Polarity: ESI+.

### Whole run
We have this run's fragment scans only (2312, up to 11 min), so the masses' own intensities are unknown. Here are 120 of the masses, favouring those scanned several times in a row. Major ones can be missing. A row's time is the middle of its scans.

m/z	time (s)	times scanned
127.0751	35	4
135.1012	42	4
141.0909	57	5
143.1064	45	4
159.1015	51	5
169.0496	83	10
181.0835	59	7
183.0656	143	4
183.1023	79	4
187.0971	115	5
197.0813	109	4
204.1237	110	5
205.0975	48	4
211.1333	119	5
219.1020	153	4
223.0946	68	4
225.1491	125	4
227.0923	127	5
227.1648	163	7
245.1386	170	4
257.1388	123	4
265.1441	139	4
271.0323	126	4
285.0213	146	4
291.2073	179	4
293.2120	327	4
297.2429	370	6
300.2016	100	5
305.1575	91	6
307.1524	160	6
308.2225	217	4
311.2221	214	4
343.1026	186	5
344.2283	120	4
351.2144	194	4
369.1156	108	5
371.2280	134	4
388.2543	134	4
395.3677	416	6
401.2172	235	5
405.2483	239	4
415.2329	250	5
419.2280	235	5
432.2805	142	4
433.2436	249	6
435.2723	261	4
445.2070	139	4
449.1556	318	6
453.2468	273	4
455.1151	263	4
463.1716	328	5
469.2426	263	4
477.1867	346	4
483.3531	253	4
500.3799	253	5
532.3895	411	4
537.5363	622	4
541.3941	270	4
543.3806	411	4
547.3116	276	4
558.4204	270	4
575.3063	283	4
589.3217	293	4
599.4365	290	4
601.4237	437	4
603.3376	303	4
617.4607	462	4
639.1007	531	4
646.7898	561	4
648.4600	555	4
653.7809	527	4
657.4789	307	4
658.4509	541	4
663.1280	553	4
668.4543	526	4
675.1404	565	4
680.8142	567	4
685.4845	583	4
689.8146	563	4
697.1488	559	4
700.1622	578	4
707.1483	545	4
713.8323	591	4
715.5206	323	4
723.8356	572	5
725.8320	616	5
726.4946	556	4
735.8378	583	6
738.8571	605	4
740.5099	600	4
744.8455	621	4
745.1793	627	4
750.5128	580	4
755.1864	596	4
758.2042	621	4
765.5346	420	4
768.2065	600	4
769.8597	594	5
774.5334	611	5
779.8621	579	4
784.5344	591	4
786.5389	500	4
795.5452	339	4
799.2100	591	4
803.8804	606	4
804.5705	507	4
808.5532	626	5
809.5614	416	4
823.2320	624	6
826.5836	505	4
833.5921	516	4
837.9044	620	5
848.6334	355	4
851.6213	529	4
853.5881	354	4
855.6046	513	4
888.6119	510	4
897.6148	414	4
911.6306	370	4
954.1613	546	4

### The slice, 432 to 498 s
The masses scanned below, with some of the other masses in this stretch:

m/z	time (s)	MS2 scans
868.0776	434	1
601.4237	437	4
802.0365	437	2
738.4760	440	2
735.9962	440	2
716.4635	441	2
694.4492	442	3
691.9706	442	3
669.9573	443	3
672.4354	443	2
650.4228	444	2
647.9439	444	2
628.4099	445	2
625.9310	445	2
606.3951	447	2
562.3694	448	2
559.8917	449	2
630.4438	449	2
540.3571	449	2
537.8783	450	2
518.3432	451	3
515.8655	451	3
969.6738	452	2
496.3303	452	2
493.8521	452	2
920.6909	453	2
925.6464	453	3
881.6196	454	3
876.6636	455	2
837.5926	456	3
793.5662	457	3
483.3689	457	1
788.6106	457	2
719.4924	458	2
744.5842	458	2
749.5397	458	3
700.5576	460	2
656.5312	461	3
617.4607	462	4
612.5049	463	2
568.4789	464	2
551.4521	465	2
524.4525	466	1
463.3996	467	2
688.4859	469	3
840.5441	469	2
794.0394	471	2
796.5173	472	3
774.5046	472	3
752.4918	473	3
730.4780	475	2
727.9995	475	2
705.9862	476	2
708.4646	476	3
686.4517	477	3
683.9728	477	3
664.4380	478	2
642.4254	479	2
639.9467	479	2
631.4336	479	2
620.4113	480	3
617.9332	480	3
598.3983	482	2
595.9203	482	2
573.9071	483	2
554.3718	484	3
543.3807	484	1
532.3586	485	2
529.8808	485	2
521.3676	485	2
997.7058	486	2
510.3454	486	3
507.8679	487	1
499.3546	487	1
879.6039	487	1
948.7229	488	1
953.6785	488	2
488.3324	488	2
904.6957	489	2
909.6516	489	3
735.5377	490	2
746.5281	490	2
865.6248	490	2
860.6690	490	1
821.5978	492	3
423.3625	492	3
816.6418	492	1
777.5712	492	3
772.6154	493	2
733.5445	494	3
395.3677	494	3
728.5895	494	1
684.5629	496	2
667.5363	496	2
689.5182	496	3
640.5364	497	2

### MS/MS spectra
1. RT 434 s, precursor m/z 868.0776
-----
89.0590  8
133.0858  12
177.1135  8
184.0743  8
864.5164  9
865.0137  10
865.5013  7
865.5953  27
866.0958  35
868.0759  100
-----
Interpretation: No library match. No confident formula. Fragments with one fitting formula: 133.0858 C6H13O3+, 89.0590 C4H9O2+. Possible markers: 133.0858 (polyethylene glycol unit), 89.0590 (polyethylene glycol unit).

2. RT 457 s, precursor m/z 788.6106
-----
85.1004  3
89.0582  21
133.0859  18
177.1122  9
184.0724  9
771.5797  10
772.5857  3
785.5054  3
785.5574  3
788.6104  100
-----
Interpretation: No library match. No confident formula. Fragments with one fitting formula: 133.0859 C6H13O3+, 85.1004 C6H13+. Possible markers: 133.0859 (polyethylene glycol unit).

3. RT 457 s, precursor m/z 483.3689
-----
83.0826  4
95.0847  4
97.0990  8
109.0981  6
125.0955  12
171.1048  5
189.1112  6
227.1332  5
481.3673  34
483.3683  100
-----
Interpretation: Best ion formula, uncertain: C28H51O6+. A better scan would help confirm this.

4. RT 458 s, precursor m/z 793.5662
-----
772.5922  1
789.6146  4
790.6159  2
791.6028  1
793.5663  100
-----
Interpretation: Best ion formula, uncertain: C40H82NaO13+. Another ion of the same compound would help confirm this.

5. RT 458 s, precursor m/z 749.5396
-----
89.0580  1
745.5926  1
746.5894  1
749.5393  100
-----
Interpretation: Best ion formula, uncertain: C38H78NaO12+. Another ion of the same compound would help confirm this.

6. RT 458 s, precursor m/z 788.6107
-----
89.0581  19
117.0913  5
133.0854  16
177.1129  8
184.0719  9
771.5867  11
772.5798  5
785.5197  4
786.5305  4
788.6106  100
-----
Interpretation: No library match. No confident formula. Fragments with one fitting formula: 117.0913 C6H13O2+.

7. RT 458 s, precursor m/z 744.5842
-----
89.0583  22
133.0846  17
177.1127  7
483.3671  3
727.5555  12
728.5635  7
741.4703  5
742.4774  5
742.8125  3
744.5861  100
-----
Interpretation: Best ion formula, uncertain: C38H82NO12+. A better scan would help confirm this.

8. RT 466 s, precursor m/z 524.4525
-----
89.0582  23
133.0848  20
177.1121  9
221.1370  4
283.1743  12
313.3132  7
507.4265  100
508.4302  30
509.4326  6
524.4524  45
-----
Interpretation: Tentatively CCCCCCCCCCCCCCCCOCCOCCOCCOCCOCCOCCO or a related isomer (C28H58O7, [M+NH4]+). Confidence 0.51.

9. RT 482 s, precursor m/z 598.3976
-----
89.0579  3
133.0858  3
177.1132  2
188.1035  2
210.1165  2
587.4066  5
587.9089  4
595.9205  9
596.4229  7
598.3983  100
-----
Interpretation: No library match. No confident formula. Fragments with one fitting formula: 133.0858 C6H13O3+. Possible markers: 133.0858 (polyethylene glycol unit).

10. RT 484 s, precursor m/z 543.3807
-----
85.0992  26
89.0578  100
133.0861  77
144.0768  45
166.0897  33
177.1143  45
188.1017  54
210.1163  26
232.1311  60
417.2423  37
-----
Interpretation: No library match. No confident formula. Fragments with one fitting formula: 133.0861 C6H13O3+. Possible markers: 133.0861 (polyethylene glycol unit).

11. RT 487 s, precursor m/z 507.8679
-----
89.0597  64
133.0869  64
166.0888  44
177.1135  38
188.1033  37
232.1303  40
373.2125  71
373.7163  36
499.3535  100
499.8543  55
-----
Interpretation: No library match. No confident formula. Fragments with one fitting formula: 89.0597 C4H9O2+. Possible markers: 89.0597 (polyethylene glycol unit).

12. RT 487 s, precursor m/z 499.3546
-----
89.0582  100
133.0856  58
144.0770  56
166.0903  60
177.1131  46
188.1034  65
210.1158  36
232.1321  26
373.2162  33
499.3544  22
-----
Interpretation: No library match. No confident formula. Fragments with one fitting formula: 133.0856 C6H13O3+. Possible markers: 133.0856 (polyethylene glycol unit).

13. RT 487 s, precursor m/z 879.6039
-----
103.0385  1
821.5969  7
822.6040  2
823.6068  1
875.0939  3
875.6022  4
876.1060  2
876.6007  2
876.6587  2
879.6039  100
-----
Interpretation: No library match. No confident formula. Fragments with one fitting formula: 103.0385 C4H7O3+.

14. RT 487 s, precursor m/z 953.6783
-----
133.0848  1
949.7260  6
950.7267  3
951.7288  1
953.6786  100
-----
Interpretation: Best ion formula, uncertain: C48H98NaO16+. Another ion of the same compound would help confirm this.

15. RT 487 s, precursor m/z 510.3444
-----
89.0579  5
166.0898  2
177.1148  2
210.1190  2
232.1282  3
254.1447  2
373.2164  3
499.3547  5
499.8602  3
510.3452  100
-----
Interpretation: Best ion formula, uncertain: C25H54NO5P2+. A better scan would help confirm this.

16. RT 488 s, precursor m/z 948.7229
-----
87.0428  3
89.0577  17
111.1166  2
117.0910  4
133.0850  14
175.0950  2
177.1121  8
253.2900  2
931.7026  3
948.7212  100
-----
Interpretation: Best ion formula, uncertain: C48H102NO16+. Another ion of the same compound would help confirm this. Confidence 0.60.

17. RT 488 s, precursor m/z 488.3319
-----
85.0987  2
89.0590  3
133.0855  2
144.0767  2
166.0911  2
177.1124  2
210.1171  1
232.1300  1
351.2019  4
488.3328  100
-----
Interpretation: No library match. No confident formula. Fragments with one fitting formula: 133.0855 C6H13O3+, 89.0590 C4H9O2+. Possible markers: 133.0855 (polyethylene glycol unit), 89.0590 (polyethylene glycol unit).

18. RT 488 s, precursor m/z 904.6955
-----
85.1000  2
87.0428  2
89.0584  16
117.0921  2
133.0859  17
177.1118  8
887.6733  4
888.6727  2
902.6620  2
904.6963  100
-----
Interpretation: Likely formula C46H94O15 ([M+NH4]+, ion C46H98NO15+).

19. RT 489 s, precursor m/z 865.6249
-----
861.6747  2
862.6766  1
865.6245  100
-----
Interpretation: Best ion formula, uncertain: C44H90NaO14+. Another ion of the same compound would help confirm this.

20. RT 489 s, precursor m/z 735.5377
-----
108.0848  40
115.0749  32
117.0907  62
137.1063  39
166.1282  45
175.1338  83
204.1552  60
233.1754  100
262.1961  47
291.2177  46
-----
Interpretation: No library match. No confident formula. Fragments with one fitting formula: 137.1063 C8H13N2+, 117.0907 C6H13O2+.

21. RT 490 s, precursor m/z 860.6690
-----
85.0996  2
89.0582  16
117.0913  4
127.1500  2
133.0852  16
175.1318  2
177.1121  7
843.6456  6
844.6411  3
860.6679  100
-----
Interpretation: Best ion formula, uncertain: C44H94NO14+. Another ion of the same compound would help confirm this. Confidence 0.66.

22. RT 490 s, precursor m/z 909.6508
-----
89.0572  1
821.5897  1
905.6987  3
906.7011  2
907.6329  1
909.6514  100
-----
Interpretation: Appears at about the same time as scan 18, and the two masses fit one molecule, C46H94O15, as [M+NH4]+ there and [M+Na]+ here. That would make the ion C46H94NaO15+.

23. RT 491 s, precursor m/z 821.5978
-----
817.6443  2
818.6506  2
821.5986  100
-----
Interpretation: Best ion formula, uncertain: C42H86NaO13+. Another ion of the same compound would help confirm this.

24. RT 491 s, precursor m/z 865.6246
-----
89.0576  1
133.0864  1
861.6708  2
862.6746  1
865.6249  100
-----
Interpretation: Best ion formula, uncertain: C44H90NaO14+. Another ion of the same compound would help confirm this.

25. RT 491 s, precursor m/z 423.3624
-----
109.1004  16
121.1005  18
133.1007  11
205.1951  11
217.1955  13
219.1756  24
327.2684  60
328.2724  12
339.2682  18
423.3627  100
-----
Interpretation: Likely formula C30H46O ([M+H]+, ion C30H47O+). Confidence 0.85.

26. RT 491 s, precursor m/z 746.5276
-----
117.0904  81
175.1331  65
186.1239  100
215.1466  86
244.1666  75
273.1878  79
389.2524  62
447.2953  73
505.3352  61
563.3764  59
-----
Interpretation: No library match. No confident formula.

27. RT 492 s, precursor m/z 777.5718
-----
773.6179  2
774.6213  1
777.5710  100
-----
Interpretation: Best ion formula, uncertain: C40H82NaO12+. Another ion of the same compound would help confirm this.

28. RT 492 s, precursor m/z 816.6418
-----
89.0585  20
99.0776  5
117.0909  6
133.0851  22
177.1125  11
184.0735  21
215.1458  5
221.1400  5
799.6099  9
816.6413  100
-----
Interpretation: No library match. No confident formula. Fragments with one fitting formula: 117.0909 C6H13O2+.

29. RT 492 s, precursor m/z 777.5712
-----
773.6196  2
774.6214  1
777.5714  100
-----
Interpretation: Best ion formula, uncertain: C40H82NaO12+. Another ion of the same compound would help confirm this.

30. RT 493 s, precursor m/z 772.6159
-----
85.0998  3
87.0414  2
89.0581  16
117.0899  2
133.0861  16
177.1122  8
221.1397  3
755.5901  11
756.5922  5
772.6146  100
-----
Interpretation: Best ion formula, uncertain: C40H86NO12+. Another ion of the same compound would help confirm this. Confidence 0.61.

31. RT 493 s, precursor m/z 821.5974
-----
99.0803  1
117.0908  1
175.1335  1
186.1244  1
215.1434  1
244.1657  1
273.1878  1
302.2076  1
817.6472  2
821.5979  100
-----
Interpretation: Best ion formula, uncertain: C42H86NaO13+. Another ion of the same compound would help confirm this. Confidence 0.71.

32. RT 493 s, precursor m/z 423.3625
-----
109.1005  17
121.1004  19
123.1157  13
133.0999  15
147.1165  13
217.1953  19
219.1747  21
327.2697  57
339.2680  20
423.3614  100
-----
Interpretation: Likely formula C30H46O ([M+H]+, ion C30H47O+).

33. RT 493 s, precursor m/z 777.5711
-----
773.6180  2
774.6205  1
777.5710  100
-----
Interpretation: Ion formula C40H82NaO12+; adduct and structure open. Another ion of the same compound would help confirm this.

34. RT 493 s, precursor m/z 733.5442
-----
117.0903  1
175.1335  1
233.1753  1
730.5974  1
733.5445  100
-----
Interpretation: Ion formula C38H78NaO11+; adduct and structure open. Another ion of the same compound would help confirm this. Confidence 0.93.

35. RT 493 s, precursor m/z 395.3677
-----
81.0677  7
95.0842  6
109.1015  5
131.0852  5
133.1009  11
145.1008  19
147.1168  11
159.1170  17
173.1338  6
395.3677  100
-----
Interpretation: Best ion formula, uncertain: C29H47+. Confidence 0.88.
Possible structures (probability): Ikshusterol, CCC(CCC(C)C1CCC2C3C(O)C=C4CC(O)CCC4(C)C3CCC12C)C(C)C as [M+H-2H2O]+ 19%; Stigmast-4-ene-3,6-diol, CCC(CCC(C)C1CCC2C3CC(O)C4=CC(O)CCC4(C)C3CCC12C)C(C)C as [M+H-2H2O]+ 4%; CCC(CCC(C)C1CCC2C3C=CC4=CC=CCC4(C)C3CCC12C)C(C)C as [M+H]+ 4%; something else 73%

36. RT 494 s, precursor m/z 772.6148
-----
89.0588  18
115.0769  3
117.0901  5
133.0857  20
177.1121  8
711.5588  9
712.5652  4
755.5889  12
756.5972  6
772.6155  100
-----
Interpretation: Best ion formula, uncertain: C40H86NO12+. Confidence 0.56.
Possible structures for C40H82O12 [M+NH4]+ (probability): CCCCCCCCCCCCCCCCCCOCCOCCOCCOCCOCCOCCOCCOCCOCCOCCOCCO 19%; something else 81%

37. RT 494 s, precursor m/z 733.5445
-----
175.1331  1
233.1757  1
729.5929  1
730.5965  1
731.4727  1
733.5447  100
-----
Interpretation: Ion formula C38H78NaO11+; adduct and structure open. Another ion of the same compound would help confirm this.

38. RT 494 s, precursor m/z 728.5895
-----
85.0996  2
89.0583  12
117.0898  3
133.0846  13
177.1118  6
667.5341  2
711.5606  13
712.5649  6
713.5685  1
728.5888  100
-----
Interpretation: Tentatively CCCCCCCCCCCCCCCCCCOCCOCCOCCOCCOCCOCCOCCOCCOCCOCCO or a related isomer (C38H78O11, [M+NH4]+).

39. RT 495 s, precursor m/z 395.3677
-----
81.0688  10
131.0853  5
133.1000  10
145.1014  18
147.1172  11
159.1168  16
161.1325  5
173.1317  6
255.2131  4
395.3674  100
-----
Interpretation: Best ion formula, uncertain: C29H47+. Confidence 0.88. Likely class: Steroids and steroid derivatives.
Possible structures (probability): Ikshusterol, CCC(CCC(C)C1CCC2C3C(O)C=C4CC(O)CCC4(C)C3CCC12C)C(C)C as [M+H-2H2O]+ 19%; Stigmast-4-ene-3,6-diol, CCC(CCC(C)C1CCC2C3CC(O)C4=CC(O)CCC4(C)C3CCC12C)C(C)C as [M+H-2H2O]+ 4%; CCC(CCC(C)C1CCC2C3C=CC4=CC=CCC4(C)C3CCC12C)C(C)C as [M+H]+ 4%; something else 73%

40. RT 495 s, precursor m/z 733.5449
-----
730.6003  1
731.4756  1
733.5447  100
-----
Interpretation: Appears at about the same time as scan 38, and together they fit one molecule, C38H78O11, as [M+NH4]+ there and [M+Na]+ here. That would make the ion C38H78NaO11+.

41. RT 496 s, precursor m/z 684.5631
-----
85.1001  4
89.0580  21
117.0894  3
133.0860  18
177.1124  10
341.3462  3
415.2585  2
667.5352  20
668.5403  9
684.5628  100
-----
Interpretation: Likely formula C36H74O10 ([M+NH4]+, ion C36H78NO10+). A better scan would help confirm this. Confidence 0.82.
Possible structures for C36H74O10 [M+NH4]+ (probability): CCCCCCCCCCCCCCCCCCOCCOCCOCCOCCOCCOCCOCCOCCOCCO 34%; something else 66%

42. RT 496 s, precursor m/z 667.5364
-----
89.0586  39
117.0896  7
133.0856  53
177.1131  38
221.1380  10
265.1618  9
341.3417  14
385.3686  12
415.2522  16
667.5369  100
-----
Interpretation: Appears at about the same time as scan 41, and together they fit one molecule, C36H74O10, as [M+NH4]+ there and [M+H]+ here. Tentatively CCCCCCCCCCCCCCCCCCOCCOCCOCCOCCOCCOCCOCCOCCOCCO or a related isomer (C36H74O10, [M+H]+). Confidence 0.50.
Possible structures for C36H74O10 [M+H]+ (probability): CCCCCCCCCCCCCCCCCCOCCOCCOCCOCCOCCOCCOCCOCCOCCO 40%; something else 60%

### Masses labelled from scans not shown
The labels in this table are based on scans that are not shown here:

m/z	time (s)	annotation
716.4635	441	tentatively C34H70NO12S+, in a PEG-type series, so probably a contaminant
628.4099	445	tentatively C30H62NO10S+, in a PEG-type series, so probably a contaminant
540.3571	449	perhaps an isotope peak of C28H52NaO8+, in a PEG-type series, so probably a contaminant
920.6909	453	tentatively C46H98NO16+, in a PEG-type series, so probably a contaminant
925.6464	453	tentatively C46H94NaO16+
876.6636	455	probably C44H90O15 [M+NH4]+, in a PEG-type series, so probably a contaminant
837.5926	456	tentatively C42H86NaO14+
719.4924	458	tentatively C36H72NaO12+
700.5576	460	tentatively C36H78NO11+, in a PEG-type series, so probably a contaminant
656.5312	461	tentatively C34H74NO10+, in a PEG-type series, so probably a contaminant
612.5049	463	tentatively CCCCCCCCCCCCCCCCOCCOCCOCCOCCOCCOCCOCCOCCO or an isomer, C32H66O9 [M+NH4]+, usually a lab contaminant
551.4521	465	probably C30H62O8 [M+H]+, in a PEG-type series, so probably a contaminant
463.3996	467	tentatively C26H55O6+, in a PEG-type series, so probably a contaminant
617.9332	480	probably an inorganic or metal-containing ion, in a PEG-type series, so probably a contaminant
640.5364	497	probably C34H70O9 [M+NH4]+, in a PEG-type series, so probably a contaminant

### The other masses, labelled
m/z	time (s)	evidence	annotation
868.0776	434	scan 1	not assigned
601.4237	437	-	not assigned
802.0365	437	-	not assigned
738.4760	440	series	likely a PEG-type polymer or detergent, in a series with steps of C2H4O
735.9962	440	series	likely a PEG-type polymer or detergent, in a series with steps of C2H4O
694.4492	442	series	likely a PEG-type polymer or detergent, in a series with steps of C2H4O
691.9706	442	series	likely a PEG-type polymer or detergent, in a series with steps of C2H4O
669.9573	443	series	likely a PEG-type polymer or detergent, in a series with steps of C2H4O
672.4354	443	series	likely a PEG-type polymer or detergent, in a series with steps of C2H4O
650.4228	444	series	likely a PEG-type polymer or detergent, in a series with steps of C2H4O
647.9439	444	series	likely a PEG-type polymer or detergent, in a series with steps of C2H4O
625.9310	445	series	likely a PEG-type polymer or detergent, in a series with steps of C2H4O
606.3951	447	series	likely a PEG-type polymer or detergent, in a series with steps of C2H4O
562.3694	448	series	likely a PEG-type polymer or detergent, in a series with steps of C2H4O
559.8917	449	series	likely a PEG-type polymer or detergent, in a series with steps of C2H4O
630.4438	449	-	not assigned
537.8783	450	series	likely a PEG-type polymer or detergent, in a series with steps of C2H4O
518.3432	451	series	likely a PEG-type polymer or detergent, in a series with steps of C2H4O
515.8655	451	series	likely a PEG-type polymer or detergent, in a series with steps of C2H4O
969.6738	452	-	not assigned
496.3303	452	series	likely a PEG-type polymer or detergent, in a series with steps of C2H4O
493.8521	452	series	likely a PEG-type polymer or detergent, in a series with steps of C2H4O
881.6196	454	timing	probably [M+Na]+ of the molecule that gives 876.6636 (C44H90O15), in a PEG-type series, so probably a contaminant
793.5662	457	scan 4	tentatively C40H82NaO13+
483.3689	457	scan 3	tentatively C28H51O6+
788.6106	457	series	likely a PEG-type polymer or detergent, in a series with steps of C2H4O
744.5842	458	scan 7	tentatively C38H82NO12+, in a PEG-type series, so probably a contaminant
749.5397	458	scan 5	tentatively C38H78NaO12+
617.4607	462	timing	probably [M+Na]+ of the molecule that gives 612.5049 (tentatively CCCCCCCCCCCCCCCCOCCOCCOCCOCCOCCOCCOCCOCCO or an isomer), usually a lab contaminant
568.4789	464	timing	probably [M+NH4]+ of the molecule that gives 551.4521 (C30H62O8), in a PEG-type series, so probably a contaminant
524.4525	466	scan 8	tentatively CCCCCCCCCCCCCCCCOCCOCCOCCOCCOCCOCCO or an isomer, C28H58O7 [M+NH4]+, usually a lab contaminant
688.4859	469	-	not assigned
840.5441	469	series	likely a PEG-type polymer or detergent, in a series with steps of C2H4O
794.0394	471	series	likely a PEG-type polymer or detergent, in a series with steps of C2H4O
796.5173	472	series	likely a PEG-type polymer or detergent, in a series with steps of C2H4O
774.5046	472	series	likely a PEG-type polymer or detergent, in a series with steps of C2H4O
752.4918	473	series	likely a PEG-type polymer or detergent, in a series with steps of C2H4O
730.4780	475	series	likely a PEG-type polymer or detergent, in a series with steps of C2H4O
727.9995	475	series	likely a PEG-type polymer or detergent, in a series with steps of C2H4O
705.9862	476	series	likely a PEG-type polymer or detergent, in a series with steps of C2H4O
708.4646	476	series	likely a PEG-type polymer or detergent, in a series with steps of C2H4O
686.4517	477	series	likely a PEG-type polymer or detergent, in a series with steps of C2H4O
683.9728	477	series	likely a PEG-type polymer or detergent, in a series with steps of C2H4O
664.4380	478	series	likely a PEG-type polymer or detergent, in a series with steps of C2H4O
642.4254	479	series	likely a PEG-type polymer or detergent, in a series with steps of C2H4O
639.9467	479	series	likely a PEG-type polymer or detergent, in a series with steps of C2H4O
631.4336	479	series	likely a PEG-type polymer or detergent, in a series with steps of C2H4O
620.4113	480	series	likely a PEG-type polymer or detergent, in a series with steps of C2H4O
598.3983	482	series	likely a PEG-type polymer or detergent, in a series with steps of C2H4O
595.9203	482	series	likely a PEG-type polymer or detergent, in a series with steps of C2H4O
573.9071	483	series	likely a PEG-type polymer or detergent, in a series with steps of C2H4O
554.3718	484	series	likely a PEG-type polymer or detergent, in a series with steps of C2H4O
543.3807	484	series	likely a PEG-type polymer or detergent, in a series with steps of C2H4O
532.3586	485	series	likely a PEG-type polymer or detergent, in a series with steps of C2H4O
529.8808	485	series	likely a PEG-type polymer or detergent, in a series with steps of C2H4O
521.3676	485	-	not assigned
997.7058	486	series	likely a PEG-type polymer or detergent, in a series with steps of C2H4O
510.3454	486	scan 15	tentatively C25H54NO5P2+, in a PEG-type series, so probably a contaminant
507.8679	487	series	likely a PEG-type polymer or detergent, in a series with steps of C2H4O
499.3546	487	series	likely a PEG-type polymer or detergent, in a series with steps of C2H4O
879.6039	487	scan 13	not assigned
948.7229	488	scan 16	tentatively C48H102NO16+, in a PEG-type series, so probably a contaminant
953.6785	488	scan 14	tentatively C48H98NaO16+, in a PEG-type series, so probably a contaminant
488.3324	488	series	likely a PEG-type polymer or detergent, in a series with steps of C2H4O
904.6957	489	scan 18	probably C46H94O15 [M+NH4]+, in a PEG-type series, so probably a contaminant
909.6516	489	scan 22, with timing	probably [M+Na]+ of the molecule that gives 904.6957 (C46H94O15), in a PEG-type series, so probably a contaminant
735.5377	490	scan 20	not assigned
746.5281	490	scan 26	not assigned
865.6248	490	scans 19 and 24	tentatively C44H90NaO14+, in a PEG-type series, so probably a contaminant
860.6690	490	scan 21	tentatively C44H94NO14+, in a PEG-type series, so probably a contaminant
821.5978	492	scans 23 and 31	tentatively C42H86NaO13+, in a PEG-type series, so probably a contaminant
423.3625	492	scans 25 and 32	probably C30H46O [M+H]+
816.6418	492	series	likely a PEG-type polymer or detergent, in a series with steps of C2H4O
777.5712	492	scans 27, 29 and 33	tentatively C40H82NaO12+, in a PEG-type series, so probably a contaminant
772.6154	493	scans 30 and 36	tentatively C40H86NO12+, in a PEG-type series, so probably a contaminant
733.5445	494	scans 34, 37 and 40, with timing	probably [M+Na]+ of the molecule that gives 728.5895 (C38H78O11), usually a lab contaminant
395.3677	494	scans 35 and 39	tentatively C29H47+
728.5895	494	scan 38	tentatively CCCCCCCCCCCCCCCCCCOCCOCCOCCOCCOCCOCCOCCOCCOCCOCCO or an isomer, C38H78O11 [M+NH4]+, usually a lab contaminant
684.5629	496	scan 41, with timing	probably [M+NH4]+ of the molecule that gives 667.5363 (C36H74O10), usually a lab contaminant
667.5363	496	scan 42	tentatively CCCCCCCCCCCCCCCCCCOCCOCCOCCOCCOCCOCCOCCOCCOCCO or an isomer, C36H74O10 [M+H]+, usually a lab contaminant
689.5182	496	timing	probably [M+Na]+ of the molecule that gives 667.5363 (C36H74O10), usually a lab contaminant

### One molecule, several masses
- At 455 s, 2 masses probably come from one molecule, C44H90O15, in a PEG-type series, so probably a contaminant: 876.6636 [M+NH4]+ and 881.6196 [M+Na]+.
- At 463 s, 2 masses probably come from one molecule, tentatively CCCCCCCCCCCCCCCCOCCOCCOCCOCCOCCOCCOCCOCCO or an isomer (C32H66O9), usually a lab contaminant: 612.5049 [M+NH4]+ and 617.4607 [M+Na]+.
- At 465 s, 2 masses probably come from one molecule, C30H62O8, in a PEG-type series, so probably a contaminant: 551.4521 [M+H]+ and 568.4789 [M+NH4]+.
- At 489 s, 2 masses probably come from one molecule, C46H94O15, in a PEG-type series, so probably a contaminant: 904.6957 [M+NH4]+ and 909.6516 [M+Na]+.
- At 494 s, 2 masses probably come from one molecule, tentatively CCCCCCCCCCCCCCCCCCOCCOCCOCCOCCOCCOCCOCCOCCOCCOCCO or an isomer (C38H78O11), usually a lab contaminant: 728.5895 [M+NH4]+ and 733.5445 [M+Na]+.
- At 496 s, 3 masses probably come from one molecule, tentatively CCCCCCCCCCCCCCCCCCOCCOCCOCCOCCOCCOCCOCCOCCOCCO or an isomer (C36H74O10), usually a lab contaminant: 667.5363 [M+H]+, 689.5182 [M+Na]+ and 684.5629 [M+NH4]+.